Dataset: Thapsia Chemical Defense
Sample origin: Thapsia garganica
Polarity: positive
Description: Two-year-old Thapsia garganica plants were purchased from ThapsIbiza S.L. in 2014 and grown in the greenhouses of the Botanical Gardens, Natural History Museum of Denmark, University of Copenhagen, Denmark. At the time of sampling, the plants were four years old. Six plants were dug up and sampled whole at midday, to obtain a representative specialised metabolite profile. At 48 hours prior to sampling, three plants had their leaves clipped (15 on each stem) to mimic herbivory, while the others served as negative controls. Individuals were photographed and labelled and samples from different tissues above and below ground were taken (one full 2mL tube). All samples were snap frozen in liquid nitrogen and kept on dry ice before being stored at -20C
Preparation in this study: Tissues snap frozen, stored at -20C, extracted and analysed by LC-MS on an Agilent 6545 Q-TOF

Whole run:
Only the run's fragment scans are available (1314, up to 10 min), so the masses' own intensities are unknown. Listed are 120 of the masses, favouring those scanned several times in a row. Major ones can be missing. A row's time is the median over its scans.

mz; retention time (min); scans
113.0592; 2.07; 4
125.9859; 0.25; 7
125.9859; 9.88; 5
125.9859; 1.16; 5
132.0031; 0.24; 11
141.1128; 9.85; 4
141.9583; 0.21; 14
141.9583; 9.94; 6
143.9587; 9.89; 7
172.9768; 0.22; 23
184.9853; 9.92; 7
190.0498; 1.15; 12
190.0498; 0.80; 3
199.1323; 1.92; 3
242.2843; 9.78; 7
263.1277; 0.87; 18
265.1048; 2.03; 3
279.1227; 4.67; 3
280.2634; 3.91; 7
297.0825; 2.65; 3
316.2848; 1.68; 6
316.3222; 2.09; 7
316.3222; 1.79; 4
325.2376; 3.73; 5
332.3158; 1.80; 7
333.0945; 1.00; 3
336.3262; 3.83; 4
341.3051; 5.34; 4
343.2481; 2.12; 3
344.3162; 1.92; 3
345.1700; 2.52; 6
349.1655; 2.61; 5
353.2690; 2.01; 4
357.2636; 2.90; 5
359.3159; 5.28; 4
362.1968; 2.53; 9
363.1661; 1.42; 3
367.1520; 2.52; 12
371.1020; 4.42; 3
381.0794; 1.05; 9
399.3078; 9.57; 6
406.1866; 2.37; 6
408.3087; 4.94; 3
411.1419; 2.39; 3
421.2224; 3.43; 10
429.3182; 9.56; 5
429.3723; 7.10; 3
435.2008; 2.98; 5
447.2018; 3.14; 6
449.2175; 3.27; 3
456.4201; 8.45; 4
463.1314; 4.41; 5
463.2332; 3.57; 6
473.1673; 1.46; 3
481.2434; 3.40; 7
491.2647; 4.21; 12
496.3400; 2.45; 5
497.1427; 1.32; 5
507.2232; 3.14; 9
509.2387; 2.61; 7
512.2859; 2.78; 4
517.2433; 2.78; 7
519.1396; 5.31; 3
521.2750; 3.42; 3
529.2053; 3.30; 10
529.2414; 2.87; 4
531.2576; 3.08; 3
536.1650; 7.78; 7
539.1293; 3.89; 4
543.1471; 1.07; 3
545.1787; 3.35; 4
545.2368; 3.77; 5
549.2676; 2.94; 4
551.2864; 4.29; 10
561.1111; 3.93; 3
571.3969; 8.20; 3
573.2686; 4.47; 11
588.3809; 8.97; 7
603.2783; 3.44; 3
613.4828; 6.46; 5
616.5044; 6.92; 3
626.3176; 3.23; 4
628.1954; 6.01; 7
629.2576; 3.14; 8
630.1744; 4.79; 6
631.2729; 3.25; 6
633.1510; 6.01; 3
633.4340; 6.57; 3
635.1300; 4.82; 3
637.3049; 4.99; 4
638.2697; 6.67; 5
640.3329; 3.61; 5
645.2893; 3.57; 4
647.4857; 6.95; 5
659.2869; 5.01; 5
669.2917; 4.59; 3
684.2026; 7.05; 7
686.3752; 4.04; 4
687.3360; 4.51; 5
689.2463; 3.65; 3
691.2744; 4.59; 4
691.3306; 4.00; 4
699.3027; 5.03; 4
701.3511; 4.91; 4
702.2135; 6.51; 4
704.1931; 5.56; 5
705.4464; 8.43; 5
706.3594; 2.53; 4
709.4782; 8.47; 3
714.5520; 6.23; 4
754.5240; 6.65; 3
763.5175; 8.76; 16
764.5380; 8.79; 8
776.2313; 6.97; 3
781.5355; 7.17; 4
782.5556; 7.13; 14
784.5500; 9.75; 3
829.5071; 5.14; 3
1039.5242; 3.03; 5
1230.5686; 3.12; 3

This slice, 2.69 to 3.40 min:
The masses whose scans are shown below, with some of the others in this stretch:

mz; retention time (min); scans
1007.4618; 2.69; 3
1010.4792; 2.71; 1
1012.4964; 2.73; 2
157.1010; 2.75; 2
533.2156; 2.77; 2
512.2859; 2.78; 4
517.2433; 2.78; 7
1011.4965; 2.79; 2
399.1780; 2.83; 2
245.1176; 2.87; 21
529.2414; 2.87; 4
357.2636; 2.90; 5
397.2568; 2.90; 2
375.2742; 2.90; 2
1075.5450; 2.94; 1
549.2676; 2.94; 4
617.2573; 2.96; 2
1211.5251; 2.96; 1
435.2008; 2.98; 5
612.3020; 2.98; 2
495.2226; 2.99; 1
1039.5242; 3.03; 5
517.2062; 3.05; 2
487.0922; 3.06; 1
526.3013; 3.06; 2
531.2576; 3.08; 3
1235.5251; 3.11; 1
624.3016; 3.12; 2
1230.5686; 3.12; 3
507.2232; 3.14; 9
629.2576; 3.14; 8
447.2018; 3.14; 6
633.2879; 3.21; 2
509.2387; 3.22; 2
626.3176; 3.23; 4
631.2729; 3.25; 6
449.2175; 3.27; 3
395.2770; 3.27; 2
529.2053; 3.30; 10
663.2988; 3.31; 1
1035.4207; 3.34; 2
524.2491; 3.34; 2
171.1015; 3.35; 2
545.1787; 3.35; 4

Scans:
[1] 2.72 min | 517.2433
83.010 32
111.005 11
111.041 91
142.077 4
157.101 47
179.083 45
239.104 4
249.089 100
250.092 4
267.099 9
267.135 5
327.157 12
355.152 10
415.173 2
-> Ion C26H38NaO9+, likely [M+Na]+ of C26H38O9; structure open. This ion alone may not settle the call.
Assigned peaks:
  m/z 355.152 C19H24NaO5+
  m/z 267.135 C16H20NaO2+
  m/z 157.101 C12H13+
  m/z 111.041 C4H8NaO2+
  m/z 111.005 C3H4NaO3+
  m/z 83.010 C2H4NaO2+

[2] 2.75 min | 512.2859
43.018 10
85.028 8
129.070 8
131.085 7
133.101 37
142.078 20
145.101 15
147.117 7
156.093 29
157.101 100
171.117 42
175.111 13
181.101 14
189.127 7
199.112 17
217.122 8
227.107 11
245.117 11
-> Appears at about the same time as scan 1, and the two masses fit one molecule, C26H38O9, as [M+Na]+ there and [M+NH4]+ here. The ion is then C26H42NO9+.
Assigned peaks:
  m/z 245.117 C15H17O3+
  m/z 227.107 C15H15O2+
  m/z 217.122 C14H17O2+
  m/z 199.112 C14H15O+
  m/z 189.127 C13H17O+
  m/z 181.101 C14H13+
  m/z 175.111 C12H15O+
  m/z 171.117 C13H15+
  m/z 157.101 C12H13+
  m/z 156.093 C12H12+•
  m/z 147.117 C11H15+
  m/z 145.101 C11H13+
  m/z 142.078 C11H10+•
  m/z 133.101 C10H13+
  m/z 131.085 C10H11+
  m/z 129.070 C10H9+
  m/z 85.028 C4H5O2+
  m/z 43.018 C2H3O+

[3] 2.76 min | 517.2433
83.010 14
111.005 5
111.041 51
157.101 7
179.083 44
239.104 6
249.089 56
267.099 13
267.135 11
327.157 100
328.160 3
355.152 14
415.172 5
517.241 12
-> Ion formula probably C28H37O9+. A better scan would help confirm this. Some main peaks are unassigned, so the spectrum may be mixed.

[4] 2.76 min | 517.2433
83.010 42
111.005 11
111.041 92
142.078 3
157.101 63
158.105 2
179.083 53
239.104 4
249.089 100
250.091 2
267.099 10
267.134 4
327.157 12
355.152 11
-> Ion C26H38NaO9+, likely [M+Na]+ of C26H38O9; structure open. This ion alone may not settle the call.
Assigned peaks:
  m/z 355.152 C19H24NaO5+
  m/z 267.099 C15H16NaO3+
  m/z 249.089 C15H14NaO2+
  m/z 157.101 C12H13+
  m/z 111.041 C4H8NaO2+
  m/z 111.005 C3H4NaO3+
  m/z 83.010 C2H4NaO2+

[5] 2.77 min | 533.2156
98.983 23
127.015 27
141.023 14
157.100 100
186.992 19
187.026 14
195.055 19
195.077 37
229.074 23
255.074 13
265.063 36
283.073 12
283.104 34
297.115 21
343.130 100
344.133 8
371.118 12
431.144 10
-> Comes out with scan 1, and the two masses fit one molecule, C26H38O9, as [M+Na]+ there and [M+K]+ here. So this ion is probably C26H38KO9+.
Assigned peaks:
  m/z 431.144 C21H28KO7+
  m/z 343.130 C18H24KO4+
  m/z 195.077 C9H16KO2+
  m/z 195.055 C12H12K+
  m/z 157.100 C12H13+
  m/z 127.015 C4H8KO2+
  m/z 98.983 C2H4KO2+

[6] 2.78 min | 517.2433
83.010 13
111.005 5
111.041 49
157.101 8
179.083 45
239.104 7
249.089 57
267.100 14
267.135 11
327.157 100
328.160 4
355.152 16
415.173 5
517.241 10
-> Ion formula probably C28H37O9+. A better scan would help confirm this.
Assigned peaks:
  m/z 517.241 C28H37O9+ (precursor)
  m/z 415.173 C23H27O7+
  m/z 355.152 C21H23O5+
  m/z 327.157 C20H23O4+
  m/z 267.100 C17H15O3+
  m/z 249.089 C17H13O2+
  m/z 239.104 C16H15O2+
  m/z 157.101 C12H13+

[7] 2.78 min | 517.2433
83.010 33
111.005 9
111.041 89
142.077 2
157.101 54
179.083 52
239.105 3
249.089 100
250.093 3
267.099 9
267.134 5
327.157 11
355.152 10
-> Ion C26H38NaO9+, likely [M+Na]+ of C26H38O9; structure open. This ion alone may not settle the call.
Assigned peaks:
  m/z 355.152 C19H24NaO5+
  m/z 267.134 C16H20NaO2+
  m/z 157.101 C12H13+
  m/z 111.041 C4H8NaO2+
  m/z 111.005 C3H4NaO3+
  m/z 83.010 C2H4NaO2+

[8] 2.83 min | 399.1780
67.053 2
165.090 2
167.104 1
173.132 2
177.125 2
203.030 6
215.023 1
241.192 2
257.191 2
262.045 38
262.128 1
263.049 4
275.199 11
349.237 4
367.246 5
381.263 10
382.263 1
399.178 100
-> Ion C21H28NaO6+, likely [M+Na]+ of C21H28O6; structure open.
Assigned peaks:
  m/z 399.178 C21H28NaO6+ (precursor)
  m/z 262.045 C11H11NaO6+•
  m/z 257.191 C18H25O+
  m/z 203.030 C9H8NaO4+
  m/z 177.125 C10H18NaO+
  m/z 173.132 C13H17+
  m/z 67.053 C5H7+

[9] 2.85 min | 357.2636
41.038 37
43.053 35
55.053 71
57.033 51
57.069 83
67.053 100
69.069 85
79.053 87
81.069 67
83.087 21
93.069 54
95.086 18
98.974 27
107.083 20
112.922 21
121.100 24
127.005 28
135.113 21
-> Ion formula probably C20H37O5+.
Assigned peaks:
  m/z 121.100 C9H13+
  m/z 95.086 C7H11+
  m/z 93.069 C7H9+
  m/z 81.069 C6H9+
  m/z 79.053 C6H7+
  m/z 69.069 C5H9+
  m/z 67.053 C5H7+
  m/z 57.069 C4H9+
  m/z 57.033 C3H5O+
  m/z 55.053 C4H7+
  m/z 43.053 C3H7+
  m/z 41.038 C3H5+

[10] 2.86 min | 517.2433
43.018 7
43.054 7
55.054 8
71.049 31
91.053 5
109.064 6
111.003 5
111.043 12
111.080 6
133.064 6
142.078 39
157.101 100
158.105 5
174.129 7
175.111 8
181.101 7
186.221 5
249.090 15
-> Ion formula probably C26H38NaO9+. This ion alone may not settle the call.
Assigned peaks:
  m/z 249.090 C17H13O2+
  m/z 181.101 C14H13+
  m/z 175.111 C12H15O+
  m/z 157.101 C12H13+
  m/z 142.078 C11H10+•
  m/z 133.064 C9H9O+
  m/z 111.080 C7H11O+
  m/z 111.043 C6H7O2+
  m/z 109.064 C7H9O+
  m/z 91.053 C7H7+
  m/z 71.049 C4H7O+
  m/z 55.054 C4H7+
  m/z 43.054 C3H7+
  m/z 43.018 C2H3O+

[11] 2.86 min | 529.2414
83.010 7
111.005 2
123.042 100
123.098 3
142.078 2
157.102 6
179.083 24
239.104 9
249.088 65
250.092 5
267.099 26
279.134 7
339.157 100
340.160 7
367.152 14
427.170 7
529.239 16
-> Ion formula probably C27H38NaO9+.
Assigned peaks:
  m/z 529.239 C27H38NaO9+ (precursor)
  m/z 427.170 C22H28NaO7+
  m/z 367.152 C20H24NaO5+
  m/z 279.134 C17H20NaO2+
  m/z 267.099 C15H16NaO3+
  m/z 249.088 C15H14NaO2+
  m/z 239.104 C14H16NaO2+
  m/z 157.102 C12H13+
  m/z 123.042 C5H8NaO2+
  m/z 83.010 C2H4NaO2+
Ranked candidates for C27H38O9 [M+Na]+:
  0.21 CC=C(C)C(=O)OC1C=C(C)C2C3OC(=O)C(C)(O)C3C(OC(=O)C(C)CC)CC(C)(OC(C)=O)C12
  0.79 other

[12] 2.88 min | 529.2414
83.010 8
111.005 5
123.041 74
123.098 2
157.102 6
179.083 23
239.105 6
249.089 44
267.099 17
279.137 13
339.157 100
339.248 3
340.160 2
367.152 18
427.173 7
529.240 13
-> Ion formula probably C27H38NaO9+.
Assigned peaks:
  m/z 529.240 C27H38NaO9+ (precursor)
  m/z 367.152 C20H24NaO5+
  m/z 249.089 C15H14NaO2+
  m/z 157.102 C12H13+
  m/z 123.041 C5H8NaO2+
  m/z 111.005 C3H4NaO3+
  m/z 83.010 C2H4NaO2+
Ranked candidates for C27H38O9 [M+Na]+:
  0.21 CC=C(C)C(=O)OC1C=C(C)C2C3OC(=O)C(C)(O)C3C(OC(=O)C(C)CC)CC(C)(OC(C)=O)C12
  0.79 other

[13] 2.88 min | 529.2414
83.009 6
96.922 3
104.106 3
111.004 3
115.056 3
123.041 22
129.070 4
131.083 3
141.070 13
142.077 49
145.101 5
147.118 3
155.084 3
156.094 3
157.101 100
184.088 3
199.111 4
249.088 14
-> Ion C27H38NaO9+, likely [M+Na]+ of C27H38O9; structure open. A better scan would help confirm this.
Assigned peaks:
  m/z 249.088 C15H14NaO2+
  m/z 157.101 C12H13+
  m/z 145.101 C11H13+
  m/z 142.077 C11H10+•
  m/z 141.070 C11H9+
  m/z 129.070 C10H9+
  m/z 123.041 C5H8NaO2+
Ranked candidates for C27H38O9 [M+Na]+:
  0.10 CC=C(C)C(=O)OC1C=C(C)C2C3OC(=O)C(C)(O)C3C(OC(=O)C(C)CC)CC(C)(OC(C)=O)C12
  0.04 CC=C(C)C(=O)OC1CC2C(=C1C)C1OC(=O)C(C)(O)C1C(OC(=O)C(C)CC)CC2(C)OC(C)=O
  0.86 other

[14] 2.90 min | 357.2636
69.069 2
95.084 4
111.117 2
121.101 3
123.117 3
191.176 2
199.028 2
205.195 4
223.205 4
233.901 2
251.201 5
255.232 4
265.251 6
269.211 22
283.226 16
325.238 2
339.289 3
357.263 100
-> Ion C20H37O5+, likely [M+H]+ of C20H36O5; structure open. A better scan would help confirm this.
Assigned peaks:
  m/z 357.263 C20H37O5+ (precursor)
  m/z 325.238 C19H33O4+
  m/z 283.226 C17H31O3+
  m/z 269.211 C16H29O3+
  m/z 265.251 C18H33O+
  m/z 255.232 C16H31O2+
  m/z 251.201 C16H27O2+
  m/z 223.205 C15H27O+
  m/z 205.195 C15H25+
  m/z 123.117 C9H15+
  m/z 121.101 C9H13+
  m/z 111.117 C8H15+
  m/z 69.069 C5H9+

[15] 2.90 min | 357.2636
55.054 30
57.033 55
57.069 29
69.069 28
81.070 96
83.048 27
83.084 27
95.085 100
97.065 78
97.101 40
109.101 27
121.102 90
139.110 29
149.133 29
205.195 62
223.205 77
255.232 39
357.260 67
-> Ion formula probably C20H37O5+.
Assigned peaks:
  m/z 357.260 C20H37O5+ (precursor)
  m/z 255.232 C16H31O2+
  m/z 223.205 C15H27O+
  m/z 205.195 C15H25+
  m/z 149.133 C11H17+
  m/z 121.102 C9H13+
  m/z 109.101 C8H13+
  m/z 97.101 C7H13+
  m/z 97.065 C6H9O+
  m/z 95.085 C7H11+
  m/z 83.048 C5H7O+
  m/z 81.070 C6H9+
  m/z 69.069 C5H9+
  m/z 57.069 C4H9+
  m/z 57.033 C3H5O+
  m/z 55.054 C4H7+

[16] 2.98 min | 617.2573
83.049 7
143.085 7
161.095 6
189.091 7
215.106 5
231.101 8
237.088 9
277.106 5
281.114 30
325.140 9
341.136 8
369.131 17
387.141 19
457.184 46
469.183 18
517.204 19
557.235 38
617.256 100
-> Likely CC=C(C)C(=O)OC1C(C)=C2C(C1OC(=O)CCC)C(C)(OC(C)=O)CC(OC(=O)CCC)C1(O)C2OC(=O)C1(C)O (C30H42O12, [M+Na]+).
Assigned peaks:
  m/z 617.256 C30H42NaO12+ (precursor)
  m/z 557.235 C28H38NaO10+
  m/z 469.183 C24H30NaO8+
  m/z 281.114 C16H18NaO3+
  m/z 237.088 C14H14NaO2+
  m/z 231.101 C14H15O3+
  m/z 215.106 C14H15O2+
  m/z 189.091 C12H13O2+
  m/z 161.095 C11H13O+
  m/z 143.085 C11H11+
  m/z 83.049 C5H7O+
Ranked candidates for C30H42O12 [M+Na]+:
  0.71 CC=C(C)C(=O)OC1C(C)=C2C(C1OC(=O)CCC)C(C)(OC(C)=O)CC(OC(=O)CCC)C1(O)C2OC(=O)C1(C)O
  0.29 other

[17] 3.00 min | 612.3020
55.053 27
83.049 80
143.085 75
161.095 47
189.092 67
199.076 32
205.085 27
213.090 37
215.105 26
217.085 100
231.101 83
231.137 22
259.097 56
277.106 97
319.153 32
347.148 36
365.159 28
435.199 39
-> Comes out with scan 16, and together they fit one molecule, C30H42O12, as [M+Na]+ there and [M+NH4]+ here. The ion is then C30H46NO12+.
Assigned peaks:
  m/z 435.199 C23H31O8+
  m/z 365.159 C19H25O7+
  m/z 347.148 C19H23O6+
  m/z 319.153 C18H23O5+
  m/z 277.106 C15H17O5+
  m/z 259.097 C15H15O4+
  m/z 231.137 C15H19O2+
  m/z 231.101 C14H15O3+
  m/z 217.085 C13H13O3+
  m/z 215.105 C14H15O2+
  m/z 213.090 C14H13O2+
  m/z 205.085 C12H13O3+
  m/z 199.076 C13H11O2+
  m/z 189.092 C12H13O2+
  m/z 161.095 C11H13O+
  m/z 143.085 C11H11+
  m/z 83.049 C5H7O+
Ranked candidates for C30H42O12 [M+NH4]+:
  0.43 CC=C(C)C(=O)OC1C(C)=C2C(C1OC(=O)CCC)C(C)(OC(C)=O)CC(OC(=O)CCC)C1(O)C2OC(=O)C1(C)O
  0.57 other

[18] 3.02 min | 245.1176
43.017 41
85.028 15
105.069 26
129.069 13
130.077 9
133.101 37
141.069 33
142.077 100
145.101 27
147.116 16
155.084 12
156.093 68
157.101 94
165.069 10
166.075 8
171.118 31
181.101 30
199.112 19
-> Level 3: related to the [M+H]+ ion of Psilostachyin B, C=C1C(=O)OC2C1CCC(C)=C1CCC(=O)OC12C, with -H2O (-18.0106 Da). That gives C15H17O3+. The formula is firmer than the structure.
Assigned peaks:
  m/z 199.112 C14H15O+
  m/z 181.101 C14H13+
  m/z 171.118 C13H15+
  m/z 165.069 C13H9+
  m/z 157.101 C12H13+
  m/z 156.093 C12H12+•
  m/z 155.084 C12H11+
  m/z 147.116 C11H15+
  m/z 145.101 C11H13+
  m/z 142.077 C11H10+•
  m/z 141.069 C11H9+
  m/z 133.101 C10H13+
  m/z 129.069 C10H9+
  m/z 105.069 C8H9+

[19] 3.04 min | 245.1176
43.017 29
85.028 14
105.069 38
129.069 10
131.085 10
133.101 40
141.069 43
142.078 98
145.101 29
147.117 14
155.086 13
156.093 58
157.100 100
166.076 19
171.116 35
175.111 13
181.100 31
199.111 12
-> Composition C15H17O3+; not identified further. Possibly formed in the source.
Assigned peaks:
  m/z 199.111 C14H15O+
  m/z 181.100 C14H13+
  m/z 175.111 C12H15O+
  m/z 171.116 C13H15+
  m/z 166.076 C13H10+•
  m/z 157.100 C12H13+
  m/z 156.093 C12H12+•
  m/z 155.086 C12H11+
  m/z 147.117 C11H15+
  m/z 145.101 C11H13+
  m/z 142.078 C11H10+•
  m/z 141.069 C11H9+
  m/z 133.101 C10H13+
  m/z 131.085 C10H11+
  m/z 129.069 C10H9+
  m/z 105.069 C8H9+
  m/z 85.028 C4H5O2+
  m/z 43.017 C2H3O+

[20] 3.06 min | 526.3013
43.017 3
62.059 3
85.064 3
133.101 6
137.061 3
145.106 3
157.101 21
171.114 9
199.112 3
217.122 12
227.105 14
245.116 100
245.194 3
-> Ion C27H44NO9+, likely [M+NH4]+ of C27H40O9; structure open. Class: Prenol lipids.
Assigned peaks:
  m/z 245.116 C15H17O3+
  m/z 227.105 C15H15O2+
  m/z 217.122 C14H17O2+
  m/z 157.101 C12H13+
  m/z 133.101 C10H13+
Ranked candidates for C27H40O9 [M+NH4]+:
  0.10 CCC(C)C(=O)OC1C=C(C)C2C3OC(=O)C(C)(O)C3C(OC(=O)C(C)CC)CC(C)(OC(C)=O)C12 (in silico)
  0.90 other

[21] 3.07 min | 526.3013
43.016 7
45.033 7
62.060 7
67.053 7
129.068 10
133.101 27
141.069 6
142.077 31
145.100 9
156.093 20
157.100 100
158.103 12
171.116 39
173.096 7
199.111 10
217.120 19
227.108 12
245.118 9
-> Ion C27H44NO9+, likely [M+NH4]+ of C27H40O9; structure open.
Assigned peaks:
  m/z 245.118 C15H17O3+
  m/z 227.108 C15H15O2+
  m/z 217.120 C14H17O2+
  m/z 199.111 C14H15O+
  m/z 173.096 C12H13O+
  m/z 171.116 C13H15+
  m/z 157.100 C12H13+
  m/z 156.093 C12H12+•
  m/z 145.100 C11H13+
  m/z 142.077 C11H10+•
  m/z 141.069 C11H9+
  m/z 133.101 C10H13+
  m/z 67.053 C5H7+
  m/z 45.033 C2H5O+

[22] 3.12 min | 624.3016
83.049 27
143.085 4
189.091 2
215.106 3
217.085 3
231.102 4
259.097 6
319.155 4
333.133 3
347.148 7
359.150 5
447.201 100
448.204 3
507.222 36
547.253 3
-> Ion C31H46NO12+, likely [M+NH4]+ of C31H42O12; structure open.
Assigned peaks:
  m/z 507.222 C26H35O10+
  m/z 447.201 C24H31O8+
  m/z 359.150 C20H23O6+
  m/z 347.148 C19H23O6+
  m/z 319.155 C18H23O5+
  m/z 259.097 C15H15O4+
  m/z 143.085 C11H11+
  m/z 83.049 C5H7O+
Ranked candidates for C31H42O12 [M+NH4]+:
  0.19 CC=C(C)C(=O)OC1C(C)=C2C(C1OC(=O)C(C)=CC)C(C)(OC(C)=O)CC(OC(=O)CCC)C1(O)C2OC(=O)C1(C)O
  0.06 CC=C(C)C(=O)OC1C(C)=C2C(C1OC(=O)C=C(C)C)C(C)(OC(C)=O)CC(OC(=O)CCC)C1(O)C2OC(=O)C1(C)O (in silico)
  0.75 other

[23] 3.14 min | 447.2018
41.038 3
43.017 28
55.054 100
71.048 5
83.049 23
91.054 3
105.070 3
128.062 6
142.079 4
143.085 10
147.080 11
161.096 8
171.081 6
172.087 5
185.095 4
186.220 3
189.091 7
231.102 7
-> Ion C24H31O8+, likely [M+H]+ of C24H30O8; structure open.
Assigned peaks:
  m/z 231.102 C14H15O3+
  m/z 189.091 C12H13O2+
  m/z 185.095 C13H13O+
  m/z 171.081 C12H11O+
  m/z 161.096 C11H13O+
  m/z 147.080 C10H11O+
  m/z 143.085 C11H11+
  m/z 83.049 C5H7O+
  m/z 71.048 C4H7O+
  m/z 55.054 C4H7+
  m/z 43.017 C2H3O+

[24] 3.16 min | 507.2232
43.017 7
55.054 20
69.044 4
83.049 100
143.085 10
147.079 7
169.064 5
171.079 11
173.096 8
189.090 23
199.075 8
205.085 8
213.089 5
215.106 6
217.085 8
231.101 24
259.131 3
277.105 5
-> Composition C26H35O10+; not identified further.
Assigned peaks:
  m/z 277.105 C15H17O5+
  m/z 231.101 C14H15O3+
  m/z 217.085 C13H13O3+
  m/z 215.106 C14H15O2+
  m/z 213.089 C14H13O2+
  m/z 205.085 C12H13O3+
  m/z 199.075 C13H11O2+
  m/z 189.090 C12H13O2+
  m/z 173.096 C12H13O+
  m/z 171.079 C12H11O+
  m/z 169.064 C12H9O+
  m/z 147.079 C10H11O+
  m/z 143.085 C11H11+
  m/z 83.049 C5H7O+
  m/z 55.054 C4H7+
  m/z 43.017 C2H3O+

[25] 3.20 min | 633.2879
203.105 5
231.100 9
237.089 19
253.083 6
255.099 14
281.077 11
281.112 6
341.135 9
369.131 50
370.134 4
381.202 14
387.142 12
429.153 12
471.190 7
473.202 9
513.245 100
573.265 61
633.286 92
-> Ion C31H46NaO12+, likely [M+Na]+ of C31H46O12; structure open.
Assigned peaks:
  m/z 633.286 C31H46NaO12+ (precursor)
  m/z 573.265 C29H42NaO10+
  m/z 429.153 C21H26NaO8+
  m/z 381.202 C22H30NaO4+
  m/z 369.131 C19H22NaO6+
  m/z 341.135 C18H22NaO5+
  m/z 281.077 C15H14NaO4+
  m/z 255.099 C14H16NaO3+
  m/z 253.083 C14H14NaO3+
  m/z 203.105 C11H16NaO2+

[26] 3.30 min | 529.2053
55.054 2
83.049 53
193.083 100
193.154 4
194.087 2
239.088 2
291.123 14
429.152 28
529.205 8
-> Likely Neohelmanthicin A, CC=C(C)C(=O)OC(c1cc(OC)c2c(c1)OCO2)C(C)OC(=O)C(C)(O)C(C)OC(=O)C(C)=CC (C26H34O10, [M+Na]+). Class: Benzodioxoles.
Assigned peaks:
  m/z 529.205 C26H34NaO10+ (precursor)
  m/z 291.123 C16H19O5+
  m/z 193.083 C9H14NaO3+
  m/z 83.049 C5H7O+
Ranked candidates for C26H34O10 [M+Na]+:
  0.73 Neohelmanthicin A, CC=C(C)C(=O)OC(c1cc(OC)c2c(c1)OCO2)C(C)OC(=O)C(C)(O)C(C)OC(=O)C(C)=CC
  0.03 CC=C(C)C(=O)OC(c1cc(OC)c2c(c1)OCO2)C(C)OC(=O)C(C)(OC(=O)C(C)=CC)C(C)O
  0.24 other

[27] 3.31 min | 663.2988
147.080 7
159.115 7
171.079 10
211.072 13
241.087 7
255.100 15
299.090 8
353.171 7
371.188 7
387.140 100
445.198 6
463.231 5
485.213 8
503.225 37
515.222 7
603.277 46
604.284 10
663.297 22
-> Ion C32H48NaO13+, likely [M+Na]+ of C32H48O13; structure open.
Assigned peaks:
  m/z 663.297 C32H48NaO13+ (precursor)
  m/z 603.277 C30H44NaO11+
  m/z 515.222 C26H36NaO9+
  m/z 485.213 C25H34NaO8+
  m/z 387.140 C19H24NaO7+
  m/z 353.171 C20H26NaO4+
  m/z 241.087 C15H13O3+
  m/z 211.072 C12H12NaO2+
  m/z 171.079 C12H11O+
  m/z 147.080 C10H11O+

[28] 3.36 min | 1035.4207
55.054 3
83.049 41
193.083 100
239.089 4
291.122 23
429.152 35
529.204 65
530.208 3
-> Appears at about the same time as scan 26, and together they fit one molecule, C26H34O10, as [M+Na]+ there and [2M+Na]+ here. That would make the ion C52H68NaO20+.
Assigned peaks:
  m/z 291.122 C16H19O5+
  m/z 193.083 C9H14NaO3+
  m/z 83.049 C5H7O+

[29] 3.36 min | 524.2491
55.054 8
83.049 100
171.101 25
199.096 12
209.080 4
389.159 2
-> Comes out with scan 26, and the two masses fit one molecule, C26H34O10, as [M+Na]+ there and [M+NH4]+ here. The ion is then C26H38NO10+.
Assigned peaks:
  m/z 199.096 C10H15O4+
  m/z 171.101 C9H15O3+
  m/z 83.049 C5H7O+
  m/z 55.054 C4H7+
Ranked candidates for C26H34O10 [M+NH4]+:
  0.42 Neohelmanthicin A, CC=C(C)C(=O)OC(c1cc(OC)c2c(c1)OCO2)C(C)OC(=O)C(C)(O)C(C)OC(=O)C(C)=CC
  0.58 other

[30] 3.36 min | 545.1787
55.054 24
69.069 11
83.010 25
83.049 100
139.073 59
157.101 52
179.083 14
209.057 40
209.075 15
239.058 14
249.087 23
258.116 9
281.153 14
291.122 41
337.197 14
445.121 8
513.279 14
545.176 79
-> Appears at about the same time as scan 26, and together they fit one molecule, C26H34O10, as [M+Na]+ there and [M+K]+ here. That would make the ion C26H34KO10+.
Assigned peaks:
  m/z 545.176 C26H34KO10+ (precursor)
  m/z 249.087 C12H18KO3+
  m/z 209.057 C9H14KO3+
  m/z 179.083 C9H16KO+
  m/z 157.101 C12H13+
  m/z 83.049 C5H7O+
  m/z 69.069 C5H9+
  m/z 55.054 C4H7+

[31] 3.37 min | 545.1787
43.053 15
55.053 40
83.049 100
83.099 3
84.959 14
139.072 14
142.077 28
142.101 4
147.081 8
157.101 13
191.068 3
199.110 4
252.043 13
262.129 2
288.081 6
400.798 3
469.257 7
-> Elutes with scan 26, and together they fit one molecule, C26H34O10, as [M+Na]+ there and [M+K]+ here. The ion is then C26H34KO10+.
Assigned peaks:
  m/z 252.043 C15H8O4+•
  m/z 157.101 C12H13+
  m/z 147.081 C10H11O+
  m/z 142.077 C11H10+•
  m/z 83.049 C5H7O+
  m/z 55.053 C4H7+
  m/z 43.053 C3H7+

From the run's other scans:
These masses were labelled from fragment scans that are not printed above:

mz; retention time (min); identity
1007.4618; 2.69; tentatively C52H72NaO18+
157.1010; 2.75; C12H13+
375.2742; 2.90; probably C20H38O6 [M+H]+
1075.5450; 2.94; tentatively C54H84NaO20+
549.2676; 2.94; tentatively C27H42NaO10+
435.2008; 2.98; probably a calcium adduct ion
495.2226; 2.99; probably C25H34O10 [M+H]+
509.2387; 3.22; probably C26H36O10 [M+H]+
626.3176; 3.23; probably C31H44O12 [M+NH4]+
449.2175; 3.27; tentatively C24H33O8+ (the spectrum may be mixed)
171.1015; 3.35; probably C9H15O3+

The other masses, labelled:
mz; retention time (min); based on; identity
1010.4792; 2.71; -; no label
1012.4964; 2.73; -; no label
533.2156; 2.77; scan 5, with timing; probably [M+K]+ of the molecule that gives 512.2859 (C26H38O9)
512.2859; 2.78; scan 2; probably C26H38O9 [M+NH4]+
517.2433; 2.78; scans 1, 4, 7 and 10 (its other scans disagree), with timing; probably [M+Na]+ of the molecule that gives 512.2859 (C26H38O9)
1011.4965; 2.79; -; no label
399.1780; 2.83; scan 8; probably C21H28O6 [M+Na]+
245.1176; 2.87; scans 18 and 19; C15H17O3+
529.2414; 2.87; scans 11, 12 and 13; probably C27H38O9 [M+Na]+
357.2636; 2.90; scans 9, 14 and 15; probably C20H36O5 [M+H]+
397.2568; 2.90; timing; probably [M+Na]+ of the molecule that gives 375.2742 (C20H38O6)
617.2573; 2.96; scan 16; likely CC=C(C)C(=O)OC1C(C)=C2C(C1OC(=O)CCC)C(C)(OC(C)=O)CC(OC(=O)CCC)C1(O)C2OC(=O)C1(C)O, C30H42O12 [M+Na]+
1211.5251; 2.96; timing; probably [2M+Na]+ of the molecule that gives 617.2573 (C30H42O12)
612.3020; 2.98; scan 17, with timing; probably [M+NH4]+ of the molecule that gives 617.2573 (C30H42O12)
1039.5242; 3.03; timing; probably [2M+Na]+ of the molecule that gives 526.3013 (C27H40O9)
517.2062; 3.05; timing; probably [M+Na]+ of the molecule that gives 495.2226 (C25H34O10)
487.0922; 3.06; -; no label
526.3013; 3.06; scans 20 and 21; probably C27H40O9 [M+NH4]+
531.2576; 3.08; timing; probably [M+Na]+ of the molecule that gives 526.3013 (C27H40O9)
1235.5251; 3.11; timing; probably [2M+Na]+ of the molecule that gives 624.3016 (C31H42O12)
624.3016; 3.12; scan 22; probably C31H42O12 [M+NH4]+
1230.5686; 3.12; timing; probably [2M+NH4]+ of the molecule that gives 624.3016 (C31H42O12)
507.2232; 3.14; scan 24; C26H35O10+
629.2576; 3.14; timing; probably [M+Na]+ of the molecule that gives 624.3016 (C31H42O12)
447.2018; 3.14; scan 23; probably C24H30O8 [M+H]+
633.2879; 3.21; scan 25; probably C31H46O12 [M+Na]+
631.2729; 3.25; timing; probably [M+Na]+ of the molecule that gives 626.3176 (C31H44O12)
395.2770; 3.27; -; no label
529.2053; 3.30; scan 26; likely Neohelmanthicin A, C26H34O10 [M+Na]+
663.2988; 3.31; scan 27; probably C32H48O13 [M+Na]+
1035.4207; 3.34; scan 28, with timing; probably [2M+Na]+ of the molecule that gives 529.2053 (likely Neohelmanthicin A)
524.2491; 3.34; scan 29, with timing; probably [M+NH4]+ of the molecule that gives 529.2053 (likely Neohelmanthicin A)
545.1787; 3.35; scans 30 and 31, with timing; probably [M+K]+ of the molecule that gives 529.2053 (likely Neohelmanthicin A)

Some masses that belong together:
- At 2.78 min, 3 masses probably come from one molecule, C26H38O9: 512.2859 [M+NH4]+, 517.2433 [M+Na]+ and 533.2156 [M+K]+.
- At 2.90 min, 2 masses probably come from one molecule, C20H38O6: 375.2742 [M+H]+ and 397.2568 [M+Na]+.
- At 2.96 min, 3 masses probably come from one molecule, likely CC=C(C)C(=O)OC1C(C)=C2C(C1OC(=O)CCC)C(C)(OC(C)=O)CC(OC(=O)CCC)C1(O)C2OC(=O)C1(C)O (C30H42O12): 617.2573 [M+Na]+, 612.3020 [M+NH4]+ and 1211.5251 [2M+Na]+.
- At 2.99 min, 2 masses probably come from one molecule, C25H34O10: 495.2226 [M+H]+ and 517.2062 [M+Na]+.
- At 3.06 min, 3 masses probably come from one molecule, C27H40O9: 526.3013 [M+NH4]+, 531.2576 [M+Na]+ and 1039.5242 [2M+Na]+.
- At 3.12 min, 4 masses probably come from one molecule, C31H42O12: 624.3016 [M+NH4]+, 629.2576 [M+Na]+, 1235.5251 [2M+Na]+ and 1230.5686 [2M+NH4]+.
- At 3.23 min, 2 masses probably come from one molecule, C31H44O12: 626.3176 [M+NH4]+ and 631.2729 [M+Na]+.
- At 3.30 min, 4 masses probably come from one molecule, likely Neohelmanthicin A (C26H34O10): 529.2053 [M+Na]+, 524.2491 [M+NH4]+, 545.1787 [M+K]+ and 1035.4207 [2M+Na]+.